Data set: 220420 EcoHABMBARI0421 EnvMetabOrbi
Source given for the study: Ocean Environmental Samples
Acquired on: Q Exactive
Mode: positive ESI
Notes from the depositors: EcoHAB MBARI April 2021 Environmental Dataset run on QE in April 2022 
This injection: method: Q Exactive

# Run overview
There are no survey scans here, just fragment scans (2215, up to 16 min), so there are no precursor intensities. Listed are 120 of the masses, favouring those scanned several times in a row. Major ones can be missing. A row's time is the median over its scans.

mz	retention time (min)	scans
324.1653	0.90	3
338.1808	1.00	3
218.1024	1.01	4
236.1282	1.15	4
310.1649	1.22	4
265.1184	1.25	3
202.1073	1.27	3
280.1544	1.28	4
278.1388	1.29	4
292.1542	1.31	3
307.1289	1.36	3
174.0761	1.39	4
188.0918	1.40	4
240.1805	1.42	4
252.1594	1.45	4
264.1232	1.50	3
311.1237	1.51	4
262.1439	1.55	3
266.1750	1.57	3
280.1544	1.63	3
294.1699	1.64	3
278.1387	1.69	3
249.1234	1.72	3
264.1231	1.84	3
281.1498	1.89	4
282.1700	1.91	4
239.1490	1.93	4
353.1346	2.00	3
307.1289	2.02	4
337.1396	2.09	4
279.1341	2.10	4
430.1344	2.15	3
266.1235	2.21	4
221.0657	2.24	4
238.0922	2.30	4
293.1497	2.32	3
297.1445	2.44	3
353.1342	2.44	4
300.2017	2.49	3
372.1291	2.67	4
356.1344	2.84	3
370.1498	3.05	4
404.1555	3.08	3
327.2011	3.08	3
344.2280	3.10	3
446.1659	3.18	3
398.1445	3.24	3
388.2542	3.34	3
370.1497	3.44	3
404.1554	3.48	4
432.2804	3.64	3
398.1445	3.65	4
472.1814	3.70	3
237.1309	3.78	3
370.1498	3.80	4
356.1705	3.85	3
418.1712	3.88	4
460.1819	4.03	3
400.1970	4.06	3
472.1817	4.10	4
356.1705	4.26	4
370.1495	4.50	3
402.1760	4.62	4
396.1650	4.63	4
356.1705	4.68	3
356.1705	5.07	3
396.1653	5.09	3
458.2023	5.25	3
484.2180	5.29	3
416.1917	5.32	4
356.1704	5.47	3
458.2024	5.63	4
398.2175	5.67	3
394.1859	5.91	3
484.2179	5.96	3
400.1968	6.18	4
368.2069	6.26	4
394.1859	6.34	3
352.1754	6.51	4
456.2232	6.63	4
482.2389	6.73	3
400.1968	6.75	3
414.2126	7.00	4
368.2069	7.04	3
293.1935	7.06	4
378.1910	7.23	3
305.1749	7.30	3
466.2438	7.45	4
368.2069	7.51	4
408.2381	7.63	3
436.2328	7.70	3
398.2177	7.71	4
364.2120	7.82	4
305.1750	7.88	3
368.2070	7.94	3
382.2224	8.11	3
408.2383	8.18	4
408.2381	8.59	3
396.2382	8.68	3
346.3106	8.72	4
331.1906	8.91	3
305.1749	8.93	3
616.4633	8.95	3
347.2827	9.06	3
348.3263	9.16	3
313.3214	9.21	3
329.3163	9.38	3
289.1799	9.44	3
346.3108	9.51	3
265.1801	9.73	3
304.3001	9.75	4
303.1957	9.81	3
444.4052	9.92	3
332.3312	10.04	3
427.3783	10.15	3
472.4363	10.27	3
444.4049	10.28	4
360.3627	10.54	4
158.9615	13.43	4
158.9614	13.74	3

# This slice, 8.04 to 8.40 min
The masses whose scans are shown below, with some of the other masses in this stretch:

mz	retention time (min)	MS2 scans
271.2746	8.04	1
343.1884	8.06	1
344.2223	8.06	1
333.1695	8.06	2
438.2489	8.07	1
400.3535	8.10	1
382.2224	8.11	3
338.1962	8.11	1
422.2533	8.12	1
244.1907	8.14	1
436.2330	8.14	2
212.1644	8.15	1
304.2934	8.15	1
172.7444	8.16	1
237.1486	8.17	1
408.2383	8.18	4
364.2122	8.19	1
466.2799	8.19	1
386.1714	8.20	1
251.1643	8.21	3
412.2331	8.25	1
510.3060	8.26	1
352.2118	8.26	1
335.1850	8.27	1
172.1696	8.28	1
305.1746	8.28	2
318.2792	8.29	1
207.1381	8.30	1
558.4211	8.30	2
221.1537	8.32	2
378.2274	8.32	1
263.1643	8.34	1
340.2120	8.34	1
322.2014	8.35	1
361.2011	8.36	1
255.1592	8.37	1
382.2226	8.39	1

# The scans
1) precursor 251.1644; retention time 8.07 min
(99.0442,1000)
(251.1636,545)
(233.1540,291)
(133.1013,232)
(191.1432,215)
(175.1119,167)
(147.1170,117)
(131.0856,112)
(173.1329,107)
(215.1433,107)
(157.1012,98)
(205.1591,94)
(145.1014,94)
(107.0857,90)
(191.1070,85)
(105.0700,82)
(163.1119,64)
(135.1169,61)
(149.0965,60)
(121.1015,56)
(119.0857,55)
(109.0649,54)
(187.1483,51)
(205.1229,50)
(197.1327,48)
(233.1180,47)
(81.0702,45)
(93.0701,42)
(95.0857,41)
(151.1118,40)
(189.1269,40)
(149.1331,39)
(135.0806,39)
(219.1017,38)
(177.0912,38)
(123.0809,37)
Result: Ion C15H23O3+, likely [M+H]+ of C15H22O3; structure open.
Fragment ions:
81.0702: C6H9+
93.0701: C7H9+
95.0857: C7H11+
99.0442: C5H7O2+
105.0700: C8H9+
107.0857: C8H11+
109.0649: C7H9O+
119.0857: C9H11+
121.1015: C9H13+
131.0856: C10H11+
133.1013: C10H13+
135.1169: C10H15+
145.1014: C11H13+
147.1170: C11H15+
149.0965: C10H13O+
151.1118: C10H15O+
157.1012: C12H13+
163.1119: C11H15O+ (loss of C4H8O2)
173.1329: C13H17+ (loss of C2H6O3)
175.1119: C12H15O+ (loss of C3H8O2)
187.1483: C14H19+ (loss of CH2O2 + H2O)
191.1070: C12H15O2+ (loss of C3H8O)
191.1432: C13H19O+ (loss of C2H4O2)
197.1327: C15H17+ (loss of 3 H2O)
205.1229: C13H17O2+ (loss of C2H6O)
205.1591: C14H21O+ (loss of CH2O2)
215.1433: C15H19O+ (loss of 2 H2O)
233.1540: C15H21O2+ (loss of H2O)
251.1636: C15H23O3+ precursor

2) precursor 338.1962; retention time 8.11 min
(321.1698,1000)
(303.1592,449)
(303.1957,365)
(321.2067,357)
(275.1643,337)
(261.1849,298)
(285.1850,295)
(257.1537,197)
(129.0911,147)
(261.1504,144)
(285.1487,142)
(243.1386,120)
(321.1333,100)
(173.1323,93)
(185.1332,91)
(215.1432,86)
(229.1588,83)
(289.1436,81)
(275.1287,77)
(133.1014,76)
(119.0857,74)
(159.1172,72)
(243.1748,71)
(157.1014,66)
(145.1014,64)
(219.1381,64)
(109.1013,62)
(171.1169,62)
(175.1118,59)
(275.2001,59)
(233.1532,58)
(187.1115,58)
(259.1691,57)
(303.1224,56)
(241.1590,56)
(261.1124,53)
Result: Ion C18H28NO5+, likely [M+NH4]+ of C18H24O5; structure open.
Fragment ions:
109.1013: C8H13+
119.0857: C9H11+
129.0911: C7H13O2+
133.1014: C10H13+
145.1014: C11H13+
157.1014: C12H13+
159.1172: C12H15+
171.1169: C13H15+
173.1323: C13H17+
175.1118: C12H15O+
185.1332: C14H17+
187.1115: C13H15O+
215.1432: C15H19O+
219.1381: C14H19O2+
229.1588: C16H21O+
233.1532: C15H21O2+
241.1590: C17H21O+
243.1386: C16H19O2+
243.1748: C17H23O+ (loss of CH5NO4)
257.1537: C17H21O2+
259.1691: C17H23O2+ (loss of CH5NO3)
261.1124: C15H17O4+
261.1849: C17H25O2+ (loss of CH3NO3)
275.1287: C16H19O4+
275.1643: C17H23O3+ (loss of CH5NO2)
285.1487: C18H21O3+ (loss of 2 H2O + NH3)
289.1436: C17H21O4+
303.1592: C18H23O4+ (loss of H2O + NH3)
321.1698: C18H25O5+ (loss of NH3)

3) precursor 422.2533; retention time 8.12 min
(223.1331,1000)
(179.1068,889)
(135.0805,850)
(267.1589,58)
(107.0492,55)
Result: Ion C23H36NO6+, likely [M+NH4]+ of C23H32O6; structure open. Likely class: Benzene and substituted derivatives.
Fragment ions:
107.0492: C7H7O+
135.0805: C9H11O+
179.1068: C11H15O2+
223.1331: C13H19O3+
267.1589: C15H23O4+
Chance of each structure for C23H32O6 [M+NH4]+:
CC(C)(c1ccc(OCCOCCO)cc1)c1ccc(OCCOCCO)cc1 (0.18)
CC(C)(c1ccc(OCCO)cc1)c1ccc(OCCOCCOCCO)cc1 (in silico) (0.18)
something else (0.64)

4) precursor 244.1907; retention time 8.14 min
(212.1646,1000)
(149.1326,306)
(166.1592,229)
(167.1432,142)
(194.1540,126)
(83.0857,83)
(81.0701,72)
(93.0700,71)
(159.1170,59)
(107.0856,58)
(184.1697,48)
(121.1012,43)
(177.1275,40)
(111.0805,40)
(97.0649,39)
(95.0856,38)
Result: Ion C13H26NO3+, likely [M+H]+ of C13H25NO3; structure open. Likely class: Fatty Acyls.
Fragment ions:
81.0701: C6H9+
83.0857: C6H11+
93.0700: C7H9+
107.0856: C8H11+
121.1012: C9H13+
149.1326: C11H17+
159.1170: C12H15+
166.1592: C11H20N+ (loss of C2H6O3)
167.1432: C11H19O+ (loss of C2H7NO2)
177.1275: C12H17O+
184.1697: C11H22NO+ (loss of C2H4O2)
194.1540: C12H20NO+
212.1646: C12H22NO2+ (loss of CH4O)

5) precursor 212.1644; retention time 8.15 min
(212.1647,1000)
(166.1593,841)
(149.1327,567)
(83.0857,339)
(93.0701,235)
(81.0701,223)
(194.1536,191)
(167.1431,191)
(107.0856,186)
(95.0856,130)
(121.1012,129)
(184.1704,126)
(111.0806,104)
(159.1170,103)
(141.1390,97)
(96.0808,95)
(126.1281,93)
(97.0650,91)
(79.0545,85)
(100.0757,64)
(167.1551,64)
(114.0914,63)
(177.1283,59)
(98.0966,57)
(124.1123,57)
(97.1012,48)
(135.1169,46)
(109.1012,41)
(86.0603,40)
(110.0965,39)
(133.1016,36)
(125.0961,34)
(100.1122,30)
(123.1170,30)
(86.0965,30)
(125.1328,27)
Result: The ion is C12H22NO2+.
Fragment ions:
79.0545: C6H7+
81.0701: C6H9+
83.0857: C6H11+
86.0603: C4H8NO+
93.0701: C7H9+
95.0856: C7H11+
96.0808: C6H10N+
97.0650: C6H9O+
97.1012: C7H13+
98.0966: C6H12N+
100.0757: C5H10NO+
107.0856: C8H11+
109.1012: C8H13+
110.0965: C7H12N+
111.0806: C7H11O+
114.0914: C6H12NO+ (loss of C6H10O)
121.1012: C9H13+ (loss of C3H9NO2)
124.1123: C8H14N+ (loss of C4H8O2)
125.0961: C8H13O+ (loss of C4H9NO)
126.1281: C8H16N+ (loss of C4H6O2)
133.1016: C10H13+
135.1169: C10H15+ (loss of C2H7NO2)
149.1327: C11H17+ (loss of CH5NO2)
159.1170: C12H15+ (loss of 2 H2O + NH3)
166.1593: C11H20N+ (loss of CH2O2)
167.1431: C11H19O+ (loss of CH3NO)
177.1283: C12H17O+ (loss of H2O + NH3)
184.1704: C11H22NO+ (loss of CO)
194.1536: C12H20NO+ (loss of H2O)
212.1647: C12H22NO2+ precursor

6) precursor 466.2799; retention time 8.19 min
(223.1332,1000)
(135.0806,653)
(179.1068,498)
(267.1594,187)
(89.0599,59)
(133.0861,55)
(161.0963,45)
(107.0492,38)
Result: The ion is C25H40NO7+. Likely class: Benzene and substituted derivatives.
Fragment ions:
135.0806: C9H11O+
161.0963: C11H13O+
179.1068: C11H15O2+
223.1332: C13H19O3+
267.1594: C15H23O4+

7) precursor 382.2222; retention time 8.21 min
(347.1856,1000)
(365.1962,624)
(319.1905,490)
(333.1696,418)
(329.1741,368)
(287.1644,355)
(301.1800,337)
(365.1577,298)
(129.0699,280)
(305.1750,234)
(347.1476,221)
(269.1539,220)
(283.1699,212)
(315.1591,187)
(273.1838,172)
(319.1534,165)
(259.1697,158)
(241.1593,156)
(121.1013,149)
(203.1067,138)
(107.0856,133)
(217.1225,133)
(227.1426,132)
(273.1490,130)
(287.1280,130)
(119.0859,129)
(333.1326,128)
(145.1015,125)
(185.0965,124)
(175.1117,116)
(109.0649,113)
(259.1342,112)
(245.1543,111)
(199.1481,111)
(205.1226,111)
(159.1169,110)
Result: Ion C20H32NO6+, likely [M+NH4]+ of C20H28O6; structure open.
Fragment ions:
107.0856: C8H11+
109.0649: C7H9O+
119.0859: C9H11+
121.1013: C9H13+
129.0699: C10H9+
145.1015: C11H13+
159.1169: C12H15+
175.1117: C12H15O+
185.0965: C13H13O+
199.1481: C15H19+
203.1067: C13H15O2+
205.1226: C13H17O2+
217.1225: C14H17O2+
241.1593: C17H21O+
245.1543: C16H21O2+
259.1697: C17H23O2+
269.1539: C18H21O2+
273.1490: C17H21O3+
283.1699: C19H23O2+
287.1280: C17H19O4+
287.1644: C18H23O3+
301.1800: C19H25O3+
305.1750: C18H25O4+ (loss of C2H7NO2)
315.1591: C19H23O4+
319.1534: C18H23O5+
319.1905: C19H27O4+ (loss of CH5NO2)
329.1741: C20H25O4+ (loss of 2 H2O + NH3)
333.1696: C19H25O5+
347.1856: C20H27O5+ (loss of H2O + NH3)
365.1962: C20H29O6+ (loss of NH3)

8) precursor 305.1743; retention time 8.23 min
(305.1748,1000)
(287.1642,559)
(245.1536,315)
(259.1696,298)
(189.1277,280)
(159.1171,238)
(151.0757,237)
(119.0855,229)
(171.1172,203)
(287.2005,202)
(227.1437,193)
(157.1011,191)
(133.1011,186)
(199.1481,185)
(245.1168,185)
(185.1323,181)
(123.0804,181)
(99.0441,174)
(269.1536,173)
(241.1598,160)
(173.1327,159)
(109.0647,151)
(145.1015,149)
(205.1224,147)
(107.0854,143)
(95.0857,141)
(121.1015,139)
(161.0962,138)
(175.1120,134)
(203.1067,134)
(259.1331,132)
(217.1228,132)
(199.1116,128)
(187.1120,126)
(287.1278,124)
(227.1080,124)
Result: The ion is C18H25O4+.
Fragment ions:
95.0857: C7H11+
99.0441: C5H7O2+
107.0854: C8H11+
109.0647: C7H9O+
119.0855: C9H11+
121.1015: C9H13+
123.0804: C8H11O+
133.1011: C10H13+
145.1015: C11H13+
151.0757: C9H11O2+
157.1011: C12H13+
159.1171: C12H15+
161.0962: C11H13O+
171.1172: C13H15+
173.1327: C13H17+
175.1120: C12H15O+
185.1323: C14H17+
187.1120: C13H15O+
189.1277: C13H17O+
199.1116: C14H15O+
199.1481: C15H19+
203.1067: C13H15O2+
205.1224: C13H17O2+
217.1228: C14H17O2+ (loss of C4H8O2)
227.1437: C16H19O+ (loss of C2H6O3)
241.1598: C17H21O+ (loss of CH2O2 + H2O)
245.1168: C15H17O3+ (loss of C3H8O)
245.1536: C16H21O2+ (loss of C2H4O2)
259.1331: C16H19O3+ (loss of C2H6O)
259.1696: C17H23O2+ (loss of CH2O2)
269.1536: C18H21O2+ (loss of 2 H2O)
287.1642: C18H23O3+ (loss of H2O)
305.1748: C18H25O4+ precursor

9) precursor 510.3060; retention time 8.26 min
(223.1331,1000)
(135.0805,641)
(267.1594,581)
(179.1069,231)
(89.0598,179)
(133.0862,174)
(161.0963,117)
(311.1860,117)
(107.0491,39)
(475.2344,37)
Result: Ion C27H44NO8+, likely [M+NH4]+ of C27H40O8; structure open. Likely class: Benzene and substituted derivatives.
Fragment ions:
135.0805: C9H11O+
161.0963: C11H13O+
179.1069: C11H15O2+
223.1331: C13H19O3+
267.1594: C15H23O4+
311.1860: C17H27O5+
Chance of each structure for C27H40O8 [M+NH4]+:
CC(C)(c1ccc(OCCOCCOCCO)cc1)c1ccc(OCCOCCOCCO)cc1 (0.25)
CC(C)(c1ccc(OCCOCCO)cc1)c1ccc(OCCOCCOCCOCCO)cc1 (in silico) (0.08)
CCC(c1ccc(OCCOCCOCCO)cc1)c1ccc(OCCOCCOCCO)cc1 (0.04)
something else (0.63)

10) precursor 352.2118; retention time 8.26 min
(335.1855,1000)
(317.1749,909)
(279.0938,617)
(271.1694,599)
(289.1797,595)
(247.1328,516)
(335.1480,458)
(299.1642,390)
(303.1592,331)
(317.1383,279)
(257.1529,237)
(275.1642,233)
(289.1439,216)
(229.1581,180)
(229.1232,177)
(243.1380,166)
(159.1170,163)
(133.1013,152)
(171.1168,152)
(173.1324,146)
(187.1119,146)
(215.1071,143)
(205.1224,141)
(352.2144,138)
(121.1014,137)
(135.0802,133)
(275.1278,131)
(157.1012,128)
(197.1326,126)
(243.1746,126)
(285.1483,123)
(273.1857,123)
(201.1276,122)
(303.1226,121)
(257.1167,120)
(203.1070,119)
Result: Ion C19H30NO5+, likely [M+NH4]+ of C19H26O5; structure open.
Fragment ions:
121.1014: C9H13+
133.1013: C10H13+
135.0802: C9H11O+
157.1012: C12H13+
159.1170: C12H15+
171.1168: C13H15+
173.1324: C13H17+
187.1119: C13H15O+
201.1276: C14H17O+
203.1070: C13H15O2+
205.1224: C13H17O2+
229.1581: C16H21O+
243.1380: C16H19O2+
243.1746: C17H23O+
247.1328: C15H19O3+
257.1167: C16H17O3+
271.1694: C18H23O2+
273.1857: C18H25O2+ (loss of CH5NO3)
275.1278: C16H19O4+
275.1642: C17H23O3+ (loss of C2H7NO2)
285.1483: C18H21O3+
289.1439: C17H21O4+
289.1797: C18H25O3+ (loss of CH5NO2)
299.1642: C19H23O3+ (loss of 2 H2O + NH3)
303.1592: C18H23O4+
317.1749: C19H25O4+ (loss of H2O + NH3)
335.1855: C19H27O5+ (loss of NH3)
352.2144: C19H30NO5+ precursor

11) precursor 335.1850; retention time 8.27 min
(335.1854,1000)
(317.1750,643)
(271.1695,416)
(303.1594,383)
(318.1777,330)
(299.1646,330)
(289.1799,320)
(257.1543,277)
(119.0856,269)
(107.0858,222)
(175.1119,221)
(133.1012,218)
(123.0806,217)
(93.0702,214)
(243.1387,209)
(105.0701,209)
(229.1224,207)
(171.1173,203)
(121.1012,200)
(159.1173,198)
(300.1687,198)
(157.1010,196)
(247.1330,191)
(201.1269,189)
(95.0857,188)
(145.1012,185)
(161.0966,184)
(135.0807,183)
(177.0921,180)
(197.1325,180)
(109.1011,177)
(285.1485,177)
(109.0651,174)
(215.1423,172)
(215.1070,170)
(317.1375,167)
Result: Elutes with scan 10, and together they fit one molecule, C19H26O5, as [M+NH4]+ there and [M+H]+ here. The ion is then C19H27O5+.
Fragment ions:
93.0702: C7H9+
95.0857: C7H11+
105.0701: C8H9+
107.0858: C8H11+
109.0651: C7H9O+
109.1011: C8H13+
119.0856: C9H11+
121.1012: C9H13+
123.0806: C8H11O+
133.1012: C10H13+
135.0807: C9H11O+
145.1012: C11H13+
157.1010: C12H13+
159.1173: C12H15+
161.0966: C11H13O+
171.1173: C13H15+
175.1119: C12H15O+
177.0921: C11H13O2+
197.1325: C15H17+
201.1269: C14H17O+
215.1070: C14H15O2+
229.1224: C15H17O2+
243.1387: C16H19O2+ (loss of C3H8O3)
247.1330: C15H19O3+ (loss of C4H8O2)
257.1543: C17H21O2+ (loss of C2H6O3)
271.1695: C18H23O2+ (loss of CH2O2 + H2O)
285.1485: C18H21O3+
289.1799: C18H25O3+ (loss of CH2O2)
299.1646: C19H23O3+ (loss of 2 H2O)
303.1594: C18H23O4+ (loss of CH4O)
317.1750: C19H25O4+ (loss of H2O)
335.1854: C19H27O5+ precursor

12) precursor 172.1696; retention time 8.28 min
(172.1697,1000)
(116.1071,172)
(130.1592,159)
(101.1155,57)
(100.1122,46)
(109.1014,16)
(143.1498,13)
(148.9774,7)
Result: Ion C10H22NO+, likely [M+H]+ of C10H21NO; structure open.
Fragment ions:
100.1122: C6H14N+ (loss of C4H8O)
109.1014: C8H13+
116.1071: C6H14NO+ (loss of C4H8)
130.1592: C8H20N+ (loss of C2H2O)
172.1697: C10H22NO+ precursor
Chance of each structure for C10H21NO [M+H]+:
N,N-Dibutylacetamide, CCCCN(CCCC)C(C)=O (0.12)
something else (0.88)

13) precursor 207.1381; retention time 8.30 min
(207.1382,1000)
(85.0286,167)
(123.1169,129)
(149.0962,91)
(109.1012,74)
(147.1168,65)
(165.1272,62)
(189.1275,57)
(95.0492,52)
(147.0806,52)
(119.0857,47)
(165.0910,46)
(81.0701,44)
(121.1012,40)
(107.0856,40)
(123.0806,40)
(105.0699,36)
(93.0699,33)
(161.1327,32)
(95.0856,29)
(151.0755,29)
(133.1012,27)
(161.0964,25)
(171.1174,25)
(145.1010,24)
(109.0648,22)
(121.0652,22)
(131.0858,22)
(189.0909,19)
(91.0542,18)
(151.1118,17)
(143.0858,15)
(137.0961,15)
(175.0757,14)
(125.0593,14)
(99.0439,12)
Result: The ion is C13H19O2+.
Fragment ions:
81.0701: C6H9+
85.0286: C4H5O2+
91.0542: C7H7+
93.0699: C7H9+
95.0492: C6H7O+
95.0856: C7H11+
99.0439: C5H7O2+
105.0699: C8H9+
107.0856: C8H11+
109.0648: C7H9O+ (loss of C6H10O)
109.1012: C8H13+ (loss of C5H6O2)
119.0857: C9H11+ (loss of C4H8O2)
121.0652: C8H9O+ (loss of C5H10O)
121.1012: C9H13+ (loss of C4H6O2)
123.0806: C8H11O+ (loss of C5H8O)
123.1169: C9H15+ (loss of C4H4O2)
125.0593: C7H9O2+ (loss of C6H10)
131.0858: C10H11+ (loss of C3H8O2)
133.1012: C10H13+ (loss of C3H6O2)
137.0961: C9H13O+ (loss of C4H6O)
143.0858: C11H11+
145.1010: C11H13+ (loss of C2H6O2)
147.0806: C10H11O+ (loss of C3H8O)
147.1168: C11H15+ (loss of C2H4O2)
149.0962: C10H13O+ (loss of C3H6O)
151.0755: C9H11O2+ (loss of C4H8)
151.1118: C10H15O+ (loss of C3H4O)
161.0964: C11H13O+ (loss of C2H6O)
161.1327: C12H17+ (loss of CH2O2)
165.0910: C10H13O2+ (loss of C3H6)
165.1272: C11H17O+ (loss of C2H2O)
171.1174: C13H15+ (loss of 2 H2O)
189.1275: C13H17O+ (loss of H2O)
207.1382: C13H19O2+ precursor

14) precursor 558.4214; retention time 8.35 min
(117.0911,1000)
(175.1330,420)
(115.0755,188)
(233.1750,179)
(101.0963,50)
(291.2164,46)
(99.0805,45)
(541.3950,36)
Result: Tentatively PPG (9), CC(O)COC(C)COC(C)COC(C)COC(C)COC(C)COC(C)COC(C)COC(C)CO (C27H56O10, [M+NH4]+). Likely class: Organooxygen compounds.
Fragment ions:
99.0805: C6H11O+
101.0963: C6H13O+
115.0755: C6H11O2+
117.0911: C6H13O2+
175.1330: C9H19O3+
233.1750: C12H25O4+
291.2164: C15H31O5+
Chance of each structure for C27H56O10 [M+NH4]+:
PPG (9), CC(O)COC(C)COC(C)COC(C)COC(C)COC(C)COC(C)COC(C)COC(C)CO (0.67)
something else (0.33)

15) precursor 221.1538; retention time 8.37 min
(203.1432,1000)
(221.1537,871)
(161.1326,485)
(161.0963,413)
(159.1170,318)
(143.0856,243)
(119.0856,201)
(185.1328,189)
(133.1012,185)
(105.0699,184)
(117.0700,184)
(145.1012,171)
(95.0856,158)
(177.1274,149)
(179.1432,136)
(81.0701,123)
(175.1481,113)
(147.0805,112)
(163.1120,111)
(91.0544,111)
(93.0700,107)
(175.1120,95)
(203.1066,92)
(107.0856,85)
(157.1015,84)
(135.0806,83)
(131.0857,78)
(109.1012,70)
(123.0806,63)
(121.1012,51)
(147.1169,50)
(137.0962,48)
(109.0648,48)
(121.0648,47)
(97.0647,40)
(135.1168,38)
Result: The ion is C14H21O2+.
Fragment ions:
81.0701: C6H9+
91.0544: C7H7+
93.0700: C7H9+
95.0856: C7H11+
97.0647: C6H9O+
105.0699: C8H9+
107.0856: C8H11+
109.0648: C7H9O+
109.1012: C8H13+
117.0700: C9H9+
119.0856: C9H11+
121.0648: C8H9O+
121.1012: C9H13+
123.0806: C8H11O+ (loss of C6H10O)
131.0857: C10H11+ (loss of C4H10O2)
133.1012: C10H13+ (loss of C4H8O2)
135.0806: C9H11O+ (loss of C5H10O)
137.0962: C9H13O+ (loss of C5H8O)
143.0856: C11H11+
145.1012: C11H13+ (loss of C3H8O2)
147.0805: C10H11O+ (loss of C4H10O)
147.1169: C11H15+ (loss of C3H6O2)
157.1015: C12H13+
159.1170: C12H15+ (loss of C2H6O2)
161.0963: C11H13O+ (loss of C3H8O)
161.1326: C12H17+ (loss of C2H4O2)
163.1120: C11H15O+ (loss of C3H6O)
175.1120: C12H15O+ (loss of C2H6O)
175.1481: C13H19+ (loss of CH2O2)
177.1274: C12H17O+ (loss of C2H4O)
179.1432: C12H19O+ (loss of C2H2O)
185.1328: C14H17+ (loss of 2 H2O)
203.1432: C14H19O+ (loss of H2O)
221.1537: C14H21O2+ precursor

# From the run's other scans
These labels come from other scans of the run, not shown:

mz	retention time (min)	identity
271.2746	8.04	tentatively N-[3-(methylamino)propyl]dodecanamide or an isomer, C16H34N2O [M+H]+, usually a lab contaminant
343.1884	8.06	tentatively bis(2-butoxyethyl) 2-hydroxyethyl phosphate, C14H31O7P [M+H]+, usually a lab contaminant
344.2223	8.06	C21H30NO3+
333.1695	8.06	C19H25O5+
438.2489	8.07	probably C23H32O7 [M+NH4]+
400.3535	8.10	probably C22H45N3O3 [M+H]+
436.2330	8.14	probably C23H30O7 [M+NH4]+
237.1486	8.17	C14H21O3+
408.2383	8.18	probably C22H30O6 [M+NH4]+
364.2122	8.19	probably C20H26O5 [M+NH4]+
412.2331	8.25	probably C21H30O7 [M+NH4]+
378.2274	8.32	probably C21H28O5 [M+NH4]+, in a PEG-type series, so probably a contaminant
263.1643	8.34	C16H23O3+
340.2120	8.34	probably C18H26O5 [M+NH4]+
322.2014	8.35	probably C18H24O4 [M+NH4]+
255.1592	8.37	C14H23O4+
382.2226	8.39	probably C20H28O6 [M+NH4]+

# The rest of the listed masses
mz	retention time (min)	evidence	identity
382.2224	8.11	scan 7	probably C20H28O6 [M+NH4]+
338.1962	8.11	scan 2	probably C18H24O5 [M+NH4]+
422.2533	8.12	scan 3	probably C23H32O6 [M+NH4]+, in a PEG-type series, so probably a contaminant
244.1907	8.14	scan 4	probably C13H25NO3 [M+H]+
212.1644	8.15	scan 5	C12H22NO2+
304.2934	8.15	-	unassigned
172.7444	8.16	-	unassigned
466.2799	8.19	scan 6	C25H40NO7+, in a PEG-type series, so probably a contaminant
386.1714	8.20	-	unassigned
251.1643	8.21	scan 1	probably C15H22O3 [M+H]+
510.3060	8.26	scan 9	probably C27H40O8 [M+NH4]+, in a PEG-type series, so probably a contaminant
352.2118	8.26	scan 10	probably C19H26O5 [M+NH4]+
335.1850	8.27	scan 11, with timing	probably [M+H]+ of the molecule that gives 352.2118 (C19H26O5)
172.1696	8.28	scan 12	probably C10H21NO [M+H]+
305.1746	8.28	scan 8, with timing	probably [M+H-H2O]+ of the molecule that gives 340.2120 (C18H26O5)
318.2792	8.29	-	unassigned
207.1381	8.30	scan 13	C13H19O2+
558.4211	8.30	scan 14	tentatively PPG (9), C27H56O10 [M+NH4]+, usually a lab contaminant
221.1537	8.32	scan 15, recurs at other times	C14H21O2+ (perhaps background, or a peak's tail)
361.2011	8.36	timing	probably [M+H]+ of the molecule that gives 378.2274 (C21H28O5), in a PEG-type series, so probably a contaminant

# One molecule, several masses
- At 8.26 min, 2 masses probably come from one molecule, C19H26O5: 352.2118 [M+NH4]+ and 335.1850 [M+H]+.
- At 8.32 min, 2 masses probably come from one molecule, C21H28O5, in a PEG-type series, so probably a contaminant: 378.2274 [M+NH4]+ and 361.2011 [M+H]+.
- At 8.34 min, 2 masses probably come from one molecule, C18H26O5: 340.2120 [M+NH4]+ and 305.1746 [M+H-H2O]+.